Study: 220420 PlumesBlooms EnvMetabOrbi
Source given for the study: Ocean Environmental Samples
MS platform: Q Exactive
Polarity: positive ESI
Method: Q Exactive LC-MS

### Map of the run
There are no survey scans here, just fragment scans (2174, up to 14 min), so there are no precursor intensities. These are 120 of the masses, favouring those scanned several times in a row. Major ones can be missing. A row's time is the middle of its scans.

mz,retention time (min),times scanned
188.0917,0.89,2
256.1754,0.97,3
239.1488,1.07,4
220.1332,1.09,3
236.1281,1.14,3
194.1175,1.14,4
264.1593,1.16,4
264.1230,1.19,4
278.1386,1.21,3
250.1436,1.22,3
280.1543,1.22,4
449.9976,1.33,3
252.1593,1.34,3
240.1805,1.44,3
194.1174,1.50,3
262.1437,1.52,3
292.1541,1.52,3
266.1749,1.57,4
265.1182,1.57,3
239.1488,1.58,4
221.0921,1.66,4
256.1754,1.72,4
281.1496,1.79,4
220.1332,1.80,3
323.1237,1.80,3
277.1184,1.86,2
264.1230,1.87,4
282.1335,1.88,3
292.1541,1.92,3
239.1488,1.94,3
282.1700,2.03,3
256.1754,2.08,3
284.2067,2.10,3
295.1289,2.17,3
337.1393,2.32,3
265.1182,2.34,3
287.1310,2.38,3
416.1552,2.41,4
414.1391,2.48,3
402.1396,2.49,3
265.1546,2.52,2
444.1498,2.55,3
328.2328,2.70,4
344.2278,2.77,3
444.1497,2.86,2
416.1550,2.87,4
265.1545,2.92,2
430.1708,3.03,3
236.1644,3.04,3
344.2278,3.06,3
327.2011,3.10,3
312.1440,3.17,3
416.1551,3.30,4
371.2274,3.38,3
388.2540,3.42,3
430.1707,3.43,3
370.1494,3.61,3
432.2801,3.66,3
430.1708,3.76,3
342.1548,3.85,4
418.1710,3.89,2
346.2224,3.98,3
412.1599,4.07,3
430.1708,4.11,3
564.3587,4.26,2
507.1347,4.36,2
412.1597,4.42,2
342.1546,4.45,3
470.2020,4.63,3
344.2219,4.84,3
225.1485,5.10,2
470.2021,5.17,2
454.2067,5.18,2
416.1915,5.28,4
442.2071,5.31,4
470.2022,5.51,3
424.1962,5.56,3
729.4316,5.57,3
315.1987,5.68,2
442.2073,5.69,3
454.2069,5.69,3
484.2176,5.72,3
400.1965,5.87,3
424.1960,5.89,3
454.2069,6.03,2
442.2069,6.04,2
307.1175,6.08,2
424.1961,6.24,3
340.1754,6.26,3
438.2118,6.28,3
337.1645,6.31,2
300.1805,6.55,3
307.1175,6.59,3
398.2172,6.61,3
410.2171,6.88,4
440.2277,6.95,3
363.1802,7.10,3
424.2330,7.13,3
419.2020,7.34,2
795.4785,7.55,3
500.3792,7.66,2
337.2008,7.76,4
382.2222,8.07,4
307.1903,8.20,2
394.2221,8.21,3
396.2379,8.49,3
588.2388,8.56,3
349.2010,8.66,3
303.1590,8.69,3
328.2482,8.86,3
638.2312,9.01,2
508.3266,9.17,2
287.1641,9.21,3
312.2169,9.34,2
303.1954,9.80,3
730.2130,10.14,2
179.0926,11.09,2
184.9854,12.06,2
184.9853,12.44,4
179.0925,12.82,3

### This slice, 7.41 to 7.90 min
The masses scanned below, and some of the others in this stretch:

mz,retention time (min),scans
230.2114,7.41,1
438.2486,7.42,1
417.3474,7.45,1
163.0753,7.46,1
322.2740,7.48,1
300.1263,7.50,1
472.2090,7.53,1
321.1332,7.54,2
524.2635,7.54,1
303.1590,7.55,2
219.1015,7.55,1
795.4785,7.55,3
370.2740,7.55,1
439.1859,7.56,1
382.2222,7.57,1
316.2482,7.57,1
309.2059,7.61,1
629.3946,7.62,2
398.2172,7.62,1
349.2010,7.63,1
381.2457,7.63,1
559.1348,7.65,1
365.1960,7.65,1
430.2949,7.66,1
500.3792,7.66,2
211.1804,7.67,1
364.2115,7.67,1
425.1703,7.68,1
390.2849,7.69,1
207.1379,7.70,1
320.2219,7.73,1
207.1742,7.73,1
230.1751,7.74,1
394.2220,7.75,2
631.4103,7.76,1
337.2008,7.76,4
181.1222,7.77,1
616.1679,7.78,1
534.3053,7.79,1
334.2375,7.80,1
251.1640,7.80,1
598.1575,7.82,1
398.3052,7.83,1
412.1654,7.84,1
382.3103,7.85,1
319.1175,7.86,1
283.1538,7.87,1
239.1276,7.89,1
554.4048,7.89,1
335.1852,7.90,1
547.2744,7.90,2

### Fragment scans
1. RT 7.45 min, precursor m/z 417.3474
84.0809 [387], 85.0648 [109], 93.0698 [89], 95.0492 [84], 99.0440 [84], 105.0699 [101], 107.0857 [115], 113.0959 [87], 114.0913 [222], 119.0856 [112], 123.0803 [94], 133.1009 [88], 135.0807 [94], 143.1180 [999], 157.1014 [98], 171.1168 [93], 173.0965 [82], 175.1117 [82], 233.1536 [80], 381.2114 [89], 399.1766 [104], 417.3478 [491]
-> Tentative formulas, best first: C26H45N2O2+, score 0.72. If right, neutral C26H44N2O2, [M+H]+. If C26H45N2O2+: fragments: 233.1536 C15H21O2+, 175.1117 C12H15O+, 173.0965 C12H13O+, 171.1168 C13H15+, 157.1014 C12H13+, 143.1180 C7H15N2O+, 135.0807 C9H11O+, 123.0803 C8H11O+, 119.0856 C9H11+, 114.0913 C6H12NO+, 113.0959 C7H13O+, 107.0857 C8H11+, 105.0699 C8H9+, 99.0440 C5H7O2+, 95.0492 C6H7O+, 93.0698 C7H9+, 85.0648 C5H9O+, 84.0809 C5H10N+.

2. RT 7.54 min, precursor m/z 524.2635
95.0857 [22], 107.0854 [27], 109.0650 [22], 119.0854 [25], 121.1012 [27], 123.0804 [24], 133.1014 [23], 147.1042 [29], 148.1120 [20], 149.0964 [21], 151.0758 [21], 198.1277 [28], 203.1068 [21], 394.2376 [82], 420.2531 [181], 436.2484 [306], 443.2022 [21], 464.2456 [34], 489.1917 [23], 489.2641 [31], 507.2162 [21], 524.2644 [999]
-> Tentative formulas, best first: C30H38NO7+, score 0.48. Fragments with one fitting formula: 151.0758 C9H11O2+, 149.0964 C10H13O+, 148.1120 C10H14N+, 123.0804 C8H11O+, 121.1012 C9H13+, 119.0854 C9H11+, 109.0650 C7H9O+, 107.0854 C8H11+, 95.0857 C7H11+.

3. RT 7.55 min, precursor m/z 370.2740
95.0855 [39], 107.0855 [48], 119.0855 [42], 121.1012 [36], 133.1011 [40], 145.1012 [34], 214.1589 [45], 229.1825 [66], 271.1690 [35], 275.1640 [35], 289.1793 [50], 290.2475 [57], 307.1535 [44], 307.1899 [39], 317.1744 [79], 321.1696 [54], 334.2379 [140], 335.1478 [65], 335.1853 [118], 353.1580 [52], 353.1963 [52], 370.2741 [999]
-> Fragments with one fitting formula: 121.1012 C9H13+, 119.0855 C9H11+, 107.0855 C8H11+, 95.0855 C7H11+.

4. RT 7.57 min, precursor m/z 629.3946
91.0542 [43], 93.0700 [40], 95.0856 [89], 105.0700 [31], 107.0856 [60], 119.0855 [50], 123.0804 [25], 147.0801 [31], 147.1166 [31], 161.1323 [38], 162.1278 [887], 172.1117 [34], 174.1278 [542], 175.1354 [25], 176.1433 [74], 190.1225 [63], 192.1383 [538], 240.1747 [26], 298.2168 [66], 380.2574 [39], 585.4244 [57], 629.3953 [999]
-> Tentative formulas, best first: C39H53N2O5+, score 0.46. Fragments with one fitting formula: 174.1278 C12H16N+, 162.1278 C11H16N+, 119.0855 C9H11+, 107.0856 C8H11+, 95.0856 C7H11+.

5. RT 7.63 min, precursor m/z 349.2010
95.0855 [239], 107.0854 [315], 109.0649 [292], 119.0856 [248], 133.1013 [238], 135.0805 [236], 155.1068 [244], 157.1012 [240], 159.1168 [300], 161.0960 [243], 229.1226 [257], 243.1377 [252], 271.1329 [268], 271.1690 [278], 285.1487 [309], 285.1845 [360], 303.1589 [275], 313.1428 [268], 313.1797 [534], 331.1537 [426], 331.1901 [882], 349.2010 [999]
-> Likely formula C20H28O5 ([M+H]+, ion C20H29O5+).
Peaks: m/z 95.0855 C7H11+ | m/z 107.0854 C8H11+ | m/z 109.0649 C7H9O+ | m/z 119.0856 C9H11+ | m/z 135.0805 C9H11O+ | m/z 155.1068 C9H15O2+ | m/z 157.1012 C12H13+ | m/z 159.1168 C12H15+ | m/z 161.0960 C11H13O+ | m/z 229.1226 C15H17O2+ | m/z 243.1377 C16H19O2+ | m/z 271.1329 C17H19O3+ | m/z 271.1690 C18H23O2+ loss of C2H6O3 | m/z 285.1487 C18H21O3+ | m/z 285.1845 C19H25O2+ loss of CH2O2 + H2O | m/z 303.1589 C18H23O4+ loss of C2H6O | m/z 313.1797 C20H25O3+ loss of 2 H2O | m/z 331.1901 C20H27O4+ loss of H2O | m/z 349.2010 C20H29O5+ precursor

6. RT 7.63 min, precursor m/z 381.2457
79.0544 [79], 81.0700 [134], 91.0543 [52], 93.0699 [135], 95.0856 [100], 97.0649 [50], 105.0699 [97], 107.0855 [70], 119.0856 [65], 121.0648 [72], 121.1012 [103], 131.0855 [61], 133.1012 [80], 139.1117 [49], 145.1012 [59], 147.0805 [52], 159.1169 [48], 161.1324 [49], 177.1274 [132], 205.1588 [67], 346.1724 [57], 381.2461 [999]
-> Tentative formulas, best first: C22H37O3S+, score 0.43. Fragments with one fitting formula: 161.1324 C12H17+, 159.1169 C12H15+, 139.1117 C9H15O+, 131.0855 C10H11+, 121.1012 C9H13+, 121.0648 C8H9O+, 119.0856 C9H11+, 107.0855 C8H11+, 105.0699 C8H9+, 97.0649 C6H9O+, 95.0856 C7H11+, 93.0699 C7H9+, 91.0543 C7H7+, 81.0700 C6H9+, 79.0544 C6H7+. Possible markers: 91.0543 (benzyl or tropylium).

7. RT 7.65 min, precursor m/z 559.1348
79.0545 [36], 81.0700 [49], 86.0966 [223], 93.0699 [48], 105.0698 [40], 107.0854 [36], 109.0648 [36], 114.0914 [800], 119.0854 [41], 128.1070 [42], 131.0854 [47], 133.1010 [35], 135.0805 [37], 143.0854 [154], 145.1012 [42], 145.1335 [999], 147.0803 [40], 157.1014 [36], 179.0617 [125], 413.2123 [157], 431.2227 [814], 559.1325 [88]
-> Fragments with one fitting formula: 145.1335 C7H17N2O+, 143.0854 C11H11+, 114.0914 C6H12NO+, 86.0966 C5H12N+. Possible markers: 86.0966 (leucine or isoleucine immonium).

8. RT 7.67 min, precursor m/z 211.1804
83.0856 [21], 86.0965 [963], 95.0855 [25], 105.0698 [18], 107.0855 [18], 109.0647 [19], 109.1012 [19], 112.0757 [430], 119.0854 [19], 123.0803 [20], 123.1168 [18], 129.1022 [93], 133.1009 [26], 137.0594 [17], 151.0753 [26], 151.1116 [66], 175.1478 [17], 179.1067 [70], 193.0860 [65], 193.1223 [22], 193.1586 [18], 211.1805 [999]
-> Tentatively N-cyclohexylpiperidine-1-carboxamide, O=C(NC1CCCCC1)N1CCCCC1 or a related isomer (C12H22N2O, [M+H]+).
Candidates for C12H22N2O [M+H]+, with the chance of each: N-cyclohexylpiperidine-1-carboxamide, O=C(NC1CCCCC1)N1CCCCC1 (0.27) | not listed (0.73)
Peaks: m/z 86.0965 C5H12N+ | m/z 112.0757 C6H10NO+ loss of C6H13N | m/z 129.1022 C6H13N2O+ loss of C6H10 | m/z 151.1116 C10H15O+ loss of C2H8N2 | m/z 211.1805 C12H23N2O+ precursor

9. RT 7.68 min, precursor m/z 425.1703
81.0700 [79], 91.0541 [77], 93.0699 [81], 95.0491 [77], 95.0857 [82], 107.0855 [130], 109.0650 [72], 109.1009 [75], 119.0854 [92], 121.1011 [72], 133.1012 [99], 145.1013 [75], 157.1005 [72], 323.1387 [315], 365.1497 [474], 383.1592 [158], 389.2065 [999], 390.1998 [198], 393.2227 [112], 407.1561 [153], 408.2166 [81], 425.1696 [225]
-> Likely formula C23H24N2O6 ([M+H]+, ion C23H25N2O6+).

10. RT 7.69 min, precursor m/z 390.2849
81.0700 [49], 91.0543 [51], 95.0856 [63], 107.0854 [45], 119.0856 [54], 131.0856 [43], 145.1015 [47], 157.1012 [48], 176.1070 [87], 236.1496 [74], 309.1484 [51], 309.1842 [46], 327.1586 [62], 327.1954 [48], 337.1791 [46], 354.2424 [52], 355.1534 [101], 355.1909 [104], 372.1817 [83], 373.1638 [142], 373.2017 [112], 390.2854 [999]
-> Tentative composition C20H40NO6+. This spectrum alone may not be enough to confirm it.
Peaks: m/z 81.0700 C6H9+ | m/z 91.0543 C7H7+ | m/z 95.0856 C7H11+ | m/z 107.0854 C8H11+ | m/z 119.0856 C9H11+ | m/z 131.0856 C10H11+ | m/z 157.1012 C12H13+ | m/z 176.1070 C11H14NO+ | m/z 236.1496 C10H22NO5+ | m/z 390.2854 C20H40NO6+ precursor

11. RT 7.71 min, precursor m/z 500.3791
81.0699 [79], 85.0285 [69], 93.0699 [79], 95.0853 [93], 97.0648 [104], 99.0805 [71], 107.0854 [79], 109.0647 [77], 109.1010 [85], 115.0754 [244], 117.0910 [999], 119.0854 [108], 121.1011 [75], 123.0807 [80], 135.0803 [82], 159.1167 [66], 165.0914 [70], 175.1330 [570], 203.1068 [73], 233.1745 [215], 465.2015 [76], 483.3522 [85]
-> [M+NH4]+ of C24H50O9; probably PPG (8), CC(O)COC(C)COC(C)COC(C)COC(C)COC(C)COC(C)COC(C)CO or a near isomer. Class: Organooxygen compounds.
Candidates for C24H50O9 [M+NH4]+, with the chance of each: PPG (8), CC(O)COC(C)COC(C)COC(C)COC(C)COC(C)COC(C)COC(C)CO (0.21) | not listed (0.79)
Peaks: m/z 81.0699 C6H9+ | m/z 85.0285 C4H5O2+ | m/z 93.0699 C7H9+ | m/z 95.0853 C7H11+ | m/z 97.0648 C6H9O+ | m/z 99.0805 C6H11O+ | m/z 107.0854 C8H11+ | m/z 109.0647 C7H9O+ | m/z 109.1010 C8H13+ | m/z 115.0754 C6H11O2+ | m/z 117.0910 C6H13O2+ | m/z 119.0854 C9H11+ | m/z 121.1011 C9H13+ | m/z 123.0807 C8H11O+ | m/z 135.0803 C9H11O+ | m/z 159.1167 C12H15+ | m/z 165.0914 C10H13O2+ | m/z 175.1330 C9H19O3+ | m/z 203.1068 C13H15O2+ | m/z 233.1745 C12H25O4+ | m/z 483.3522 C24H51O9+ loss of NH3

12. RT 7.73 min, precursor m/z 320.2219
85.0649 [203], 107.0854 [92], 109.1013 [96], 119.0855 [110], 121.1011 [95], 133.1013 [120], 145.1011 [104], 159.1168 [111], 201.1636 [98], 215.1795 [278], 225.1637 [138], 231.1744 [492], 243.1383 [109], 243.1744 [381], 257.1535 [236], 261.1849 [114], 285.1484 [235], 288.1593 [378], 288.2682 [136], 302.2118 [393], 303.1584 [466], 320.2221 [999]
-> Tentative composition C19H30NO3+.
Peaks: m/z 85.0649 C5H9O+ | m/z 107.0854 C8H11+ | m/z 109.1013 C8H13+ | m/z 119.0855 C9H11+ | m/z 121.1011 C9H13+ | m/z 159.1168 C12H15+ | m/z 201.1636 C15H21+ | m/z 215.1795 C16H23+ | m/z 225.1637 C17H21+ | m/z 231.1744 C16H23O+ loss of C3H7NO2 | m/z 243.1383 C16H19O2+ | m/z 243.1744 C17H23O+ loss of C2H7NO2 | m/z 257.1535 C17H21O2+ | m/z 261.1849 C17H25O2+ loss of C2H5NO | m/z 302.2118 C19H28NO2+ loss of H2O | m/z 320.2221 C19H30NO3+ precursor

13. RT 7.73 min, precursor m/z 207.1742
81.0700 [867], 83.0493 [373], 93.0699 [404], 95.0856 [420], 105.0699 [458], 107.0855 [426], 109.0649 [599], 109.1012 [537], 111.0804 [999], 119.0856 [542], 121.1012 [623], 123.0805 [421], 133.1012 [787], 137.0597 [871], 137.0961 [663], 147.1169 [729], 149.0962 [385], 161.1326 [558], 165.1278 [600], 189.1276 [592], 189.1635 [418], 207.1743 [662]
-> Ion formula C14H23O+; adduct and structure open.
Peaks: m/z 81.0700 C6H9+ | m/z 83.0493 C5H7O+ | m/z 93.0699 C7H9+ | m/z 95.0856 C7H11+ | m/z 105.0699 C8H9+ | m/z 107.0855 C8H11+ | m/z 109.0649 C7H9O+ loss of C7H14 | m/z 109.1012 C8H13+ loss of C6H10O | m/z 111.0804 C7H11O+ loss of C7H12 | m/z 119.0856 C9H11+ loss of C5H12O | m/z 121.1012 C9H13+ loss of C5H10O | m/z 123.0805 C8H11O+ loss of C6H12 | m/z 137.0961 C9H13O+ loss of C5H10 | m/z 147.1169 C11H15+ loss of C3H8O | m/z 149.0962 C10H13O+ loss of C4H10 | m/z 161.1326 C12H17+ loss of C2H6O | m/z 165.1278 C11H17O+ loss of C3H6 | m/z 189.1635 C14H21+ loss of H2O | m/z 207.1743 C14H23O+ precursor

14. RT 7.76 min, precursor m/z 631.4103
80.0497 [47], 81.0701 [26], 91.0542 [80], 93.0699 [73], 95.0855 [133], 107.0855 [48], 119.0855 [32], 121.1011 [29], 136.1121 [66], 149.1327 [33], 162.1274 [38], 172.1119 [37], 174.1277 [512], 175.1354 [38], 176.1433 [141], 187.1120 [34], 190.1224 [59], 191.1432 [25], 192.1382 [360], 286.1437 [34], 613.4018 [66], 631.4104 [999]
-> Tentative formulas, best first: C39H55N2O5+, score 0.75. If right, neutral C39H54N2O5, [M+H]+. If C39H55N2O5+: assigned ions: 613.4018 C39H53N2O4+, 286.1437 C17H20NO3+, 192.1382 C12H18NO+, 191.1432 C13H19O+, 190.1224 C12H16NO+, 187.1120 C13H15O+, 176.1433 C12H18N+, 174.1277 C12H16N+, 172.1119 C12H14N+, 162.1274 C11H16N+, 149.1327 C11H17+, 136.1121 C9H14N+, 121.1011 C9H13+, 119.0855 C9H11+, 107.0855 C8H11+, 95.0855 C7H11+, 93.0699 C7H9+, 91.0542 C7H7+, 81.0701 C6H9+, 80.0497 C5H6N+.

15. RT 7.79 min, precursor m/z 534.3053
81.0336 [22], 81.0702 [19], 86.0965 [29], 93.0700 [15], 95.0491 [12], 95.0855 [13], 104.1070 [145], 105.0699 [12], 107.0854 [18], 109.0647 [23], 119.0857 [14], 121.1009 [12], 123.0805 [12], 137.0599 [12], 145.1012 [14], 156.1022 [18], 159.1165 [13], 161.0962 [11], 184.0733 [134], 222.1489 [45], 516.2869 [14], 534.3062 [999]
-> Tentative formulas, best first: C29H44NO8+, score 0.64. If C29H44NO8+: assigned ions: 222.1489 C13H20NO2+, 161.0962 C11H13O+, 159.1165 C12H15+, 156.1022 C8H14NO2+, 137.0599 C8H9O2+, 123.0805 C8H11O+, 121.1009 C9H13+, 119.0857 C9H11+, 109.0647 C7H9O+, 107.0854 C8H11+, 105.0699 C8H9+, 95.0855 C7H11+, 95.0491 C6H7O+, 93.0700 C7H9+, 81.0702 C6H9+, 81.0336 C5H5O+.

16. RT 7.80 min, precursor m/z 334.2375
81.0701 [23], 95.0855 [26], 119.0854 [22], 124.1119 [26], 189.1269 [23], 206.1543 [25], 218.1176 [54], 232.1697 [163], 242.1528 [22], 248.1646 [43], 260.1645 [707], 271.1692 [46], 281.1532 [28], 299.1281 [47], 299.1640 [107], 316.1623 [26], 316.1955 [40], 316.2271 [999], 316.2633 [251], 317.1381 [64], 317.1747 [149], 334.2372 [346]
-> Ion formula C20H32NO3+; adduct and structure open.
Peaks: m/z 218.1176 C13H16NO2+ | m/z 232.1697 C15H22NO+ | m/z 248.1646 C15H22NO2+ loss of C5H10O | m/z 260.1645 C16H22NO2+ loss of C4H10O | m/z 271.1692 C18H23O2+ | m/z 316.2271 C20H30NO2+ loss of H2O | m/z 334.2372 C20H32NO3+ precursor

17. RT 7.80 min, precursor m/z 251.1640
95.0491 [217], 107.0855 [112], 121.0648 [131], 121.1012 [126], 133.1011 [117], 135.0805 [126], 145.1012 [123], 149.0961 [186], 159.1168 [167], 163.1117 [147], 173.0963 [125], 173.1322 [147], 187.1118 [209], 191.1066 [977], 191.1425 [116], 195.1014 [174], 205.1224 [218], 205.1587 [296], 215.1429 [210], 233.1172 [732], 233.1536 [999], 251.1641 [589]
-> Likely formula C15H22O3 ([M+H]+, ion C15H23O3+).
Peaks: m/z 95.0491 C6H7O+ | m/z 107.0855 C8H11+ | m/z 121.0648 C8H9O+ | m/z 121.1012 C9H13+ | m/z 135.0805 C9H11O+ | m/z 149.0961 C10H13O+ | m/z 159.1168 C12H15+ loss of C3H8O3 | m/z 163.1117 C11H15O+ loss of C4H8O2 | m/z 173.0963 C12H13O+ | m/z 173.1322 C13H17+ loss of C2H6O3 | m/z 187.1118 C13H15O+ | m/z 191.1066 C12H15O2+ loss of C3H8O | m/z 191.1425 C13H19O+ loss of C2H4O2 | m/z 195.1014 C11H15O3+ loss of C4H8 | m/z 205.1224 C13H17O2+ loss of C2H6O | m/z 205.1587 C14H21O+ loss of CH2O2 | m/z 215.1429 C15H19O+ loss of 2 H2O | m/z 233.1536 C15H21O2+ loss of H2O | m/z 251.1641 C15H23O3+ precursor

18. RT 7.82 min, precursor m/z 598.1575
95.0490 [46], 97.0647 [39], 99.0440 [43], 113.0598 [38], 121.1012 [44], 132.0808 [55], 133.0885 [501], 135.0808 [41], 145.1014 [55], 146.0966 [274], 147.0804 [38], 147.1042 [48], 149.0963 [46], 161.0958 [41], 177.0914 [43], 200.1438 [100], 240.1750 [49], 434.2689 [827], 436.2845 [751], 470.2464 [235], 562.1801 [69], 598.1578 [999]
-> Fragments with one fitting formula: 149.0963 C10H13O+, 146.0966 C10H12N+, 132.0808 C9H10N+, 121.1012 C9H13+, 99.0440 C5H7O2+, 95.0490 C6H7O+.

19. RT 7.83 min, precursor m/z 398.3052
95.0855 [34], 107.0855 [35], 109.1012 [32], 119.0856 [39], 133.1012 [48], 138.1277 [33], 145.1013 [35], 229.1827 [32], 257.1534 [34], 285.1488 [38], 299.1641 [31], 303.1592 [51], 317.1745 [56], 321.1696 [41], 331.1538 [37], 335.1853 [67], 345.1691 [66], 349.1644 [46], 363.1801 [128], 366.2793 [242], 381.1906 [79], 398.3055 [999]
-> Tentative composition C26H40NO2+.
Peaks: m/z 95.0855 C7H11+ | m/z 107.0855 C8H11+ | m/z 109.1012 C8H13+ | m/z 119.0856 C9H11+ | m/z 138.1277 C9H16N+ | m/z 229.1827 C16H23N+• | m/z 257.1534 C17H21O2+ | m/z 366.2793 C25H36NO+ loss of CH4O | m/z 398.3055 C26H40NO2+ precursor

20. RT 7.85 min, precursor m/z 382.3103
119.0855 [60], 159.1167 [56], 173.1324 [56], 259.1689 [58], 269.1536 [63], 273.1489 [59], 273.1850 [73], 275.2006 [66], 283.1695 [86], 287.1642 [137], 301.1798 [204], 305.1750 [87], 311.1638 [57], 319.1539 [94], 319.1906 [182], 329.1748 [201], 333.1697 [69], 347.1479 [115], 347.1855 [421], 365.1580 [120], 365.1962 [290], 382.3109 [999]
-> Fragments with one fitting formula: 173.1324 C13H17+, 159.1167 C12H15+, 119.0855 C9H11+.

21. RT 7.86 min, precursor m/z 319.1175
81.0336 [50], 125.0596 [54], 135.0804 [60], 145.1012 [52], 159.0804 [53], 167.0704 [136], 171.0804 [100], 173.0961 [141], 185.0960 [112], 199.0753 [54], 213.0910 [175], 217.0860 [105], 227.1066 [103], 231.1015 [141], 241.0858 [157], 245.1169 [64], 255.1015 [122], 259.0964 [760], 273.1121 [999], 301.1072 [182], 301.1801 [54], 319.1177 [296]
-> Likely formula C17H18O6 ([M+H]+, ion C17H19O6+).
Peaks: m/z 81.0336 C5H5O+ | m/z 125.0596 C7H9O2+ | m/z 135.0804 C9H11O+ | m/z 159.0804 C11H11O+ | m/z 167.0704 C9H11O3+ | m/z 171.0804 C12H11O+ | m/z 173.0961 C12H13O+ | m/z 185.0960 C13H13O+ | m/z 199.0753 C13H11O2+ | m/z 213.0910 C14H13O2+ | m/z 217.0860 C13H13O3+ | m/z 227.1066 C15H15O2+ loss of C2H4O4 | m/z 231.1015 C14H15O3+ loss of C3H4O3 | m/z 241.0858 C15H13O3+ loss of C2H6O3 | m/z 245.1169 C15H17O3+ loss of C2H2O3 | m/z 255.1015 C16H15O3+ loss of CH2O2 + H2O | m/z 259.0964 C15H15O4+ loss of C2H4O2 | m/z 273.1121 C16H17O4+ loss of CH2O2 | m/z 301.1072 C17H17O5+ loss of H2O | m/z 319.1177 C17H19O6+ precursor

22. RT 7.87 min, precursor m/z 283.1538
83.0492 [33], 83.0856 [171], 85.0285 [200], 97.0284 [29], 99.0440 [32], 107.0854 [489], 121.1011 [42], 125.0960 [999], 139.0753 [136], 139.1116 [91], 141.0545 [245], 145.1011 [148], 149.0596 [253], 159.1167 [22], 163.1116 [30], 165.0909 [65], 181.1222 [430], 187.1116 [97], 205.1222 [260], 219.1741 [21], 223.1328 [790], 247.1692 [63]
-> Likely formula C15H22O5 ([M+H]+, ion C15H23O5+).
Peaks: m/z 83.0856 C6H11+ | m/z 85.0285 C4H5O2+ | m/z 107.0854 C8H11+ | m/z 121.1011 C9H13+ | m/z 125.0960 C8H13O+ | m/z 139.0753 C8H11O2+ | m/z 139.1116 C9H15O+ | m/z 141.0545 C7H9O3+ | m/z 149.0596 C9H9O2+ | m/z 165.0909 C10H13O2+ | m/z 181.1222 C11H17O2+ | m/z 187.1116 C13H15O+ | m/z 205.1222 C13H17O2+ loss of C2H6O3 | m/z 223.1328 C13H19O3+ loss of C2H4O2

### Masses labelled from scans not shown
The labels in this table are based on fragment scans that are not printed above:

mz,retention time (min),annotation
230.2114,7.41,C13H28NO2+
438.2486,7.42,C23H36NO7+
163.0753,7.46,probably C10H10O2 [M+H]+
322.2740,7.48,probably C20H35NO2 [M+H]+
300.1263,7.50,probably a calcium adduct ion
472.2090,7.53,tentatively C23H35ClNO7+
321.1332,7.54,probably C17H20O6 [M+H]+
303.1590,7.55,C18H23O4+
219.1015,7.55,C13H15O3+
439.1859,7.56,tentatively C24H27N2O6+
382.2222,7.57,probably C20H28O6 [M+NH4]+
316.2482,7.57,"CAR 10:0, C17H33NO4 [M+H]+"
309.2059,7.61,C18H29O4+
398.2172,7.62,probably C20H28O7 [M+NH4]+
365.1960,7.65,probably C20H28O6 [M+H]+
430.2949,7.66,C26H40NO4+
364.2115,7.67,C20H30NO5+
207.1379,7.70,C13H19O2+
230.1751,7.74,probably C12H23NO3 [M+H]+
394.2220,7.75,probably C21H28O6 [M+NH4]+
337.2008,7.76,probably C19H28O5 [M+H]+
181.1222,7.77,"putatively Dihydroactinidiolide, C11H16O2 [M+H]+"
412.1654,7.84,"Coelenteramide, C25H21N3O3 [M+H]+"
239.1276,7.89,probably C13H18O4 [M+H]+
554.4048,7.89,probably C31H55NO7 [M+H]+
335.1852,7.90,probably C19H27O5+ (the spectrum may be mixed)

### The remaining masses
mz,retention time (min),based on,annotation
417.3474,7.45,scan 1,unknown
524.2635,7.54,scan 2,unknown
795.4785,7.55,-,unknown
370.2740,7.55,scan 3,unknown
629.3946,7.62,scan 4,unknown
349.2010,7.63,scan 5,probably C20H28O5 [M+H]+
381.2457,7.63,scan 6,unknown
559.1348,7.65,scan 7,unknown
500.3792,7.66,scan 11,"likely PPG (8) or an isomer, C24H50O9 [M+NH4]+, usually a lab contaminant"
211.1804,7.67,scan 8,"tentatively N-cyclohexylpiperidine-1-carboxamide or an isomer, C12H22N2O [M+H]+, usually a lab contaminant"
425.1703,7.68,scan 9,probably C23H24N2O6 [M+H]+
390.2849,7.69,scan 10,tentatively C20H40NO6+
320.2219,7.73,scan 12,tentatively C19H30NO3+
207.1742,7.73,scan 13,C14H23O+
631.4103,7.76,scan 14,unknown
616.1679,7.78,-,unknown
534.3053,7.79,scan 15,unknown
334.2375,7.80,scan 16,C20H32NO3+
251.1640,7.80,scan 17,probably C15H22O3 [M+H]+
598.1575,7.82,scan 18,unknown
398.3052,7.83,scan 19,tentatively C26H40NO2+
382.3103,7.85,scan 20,unknown
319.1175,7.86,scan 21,probably C17H18O6 [M+H]+
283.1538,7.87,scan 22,probably C15H22O5 [M+H]+
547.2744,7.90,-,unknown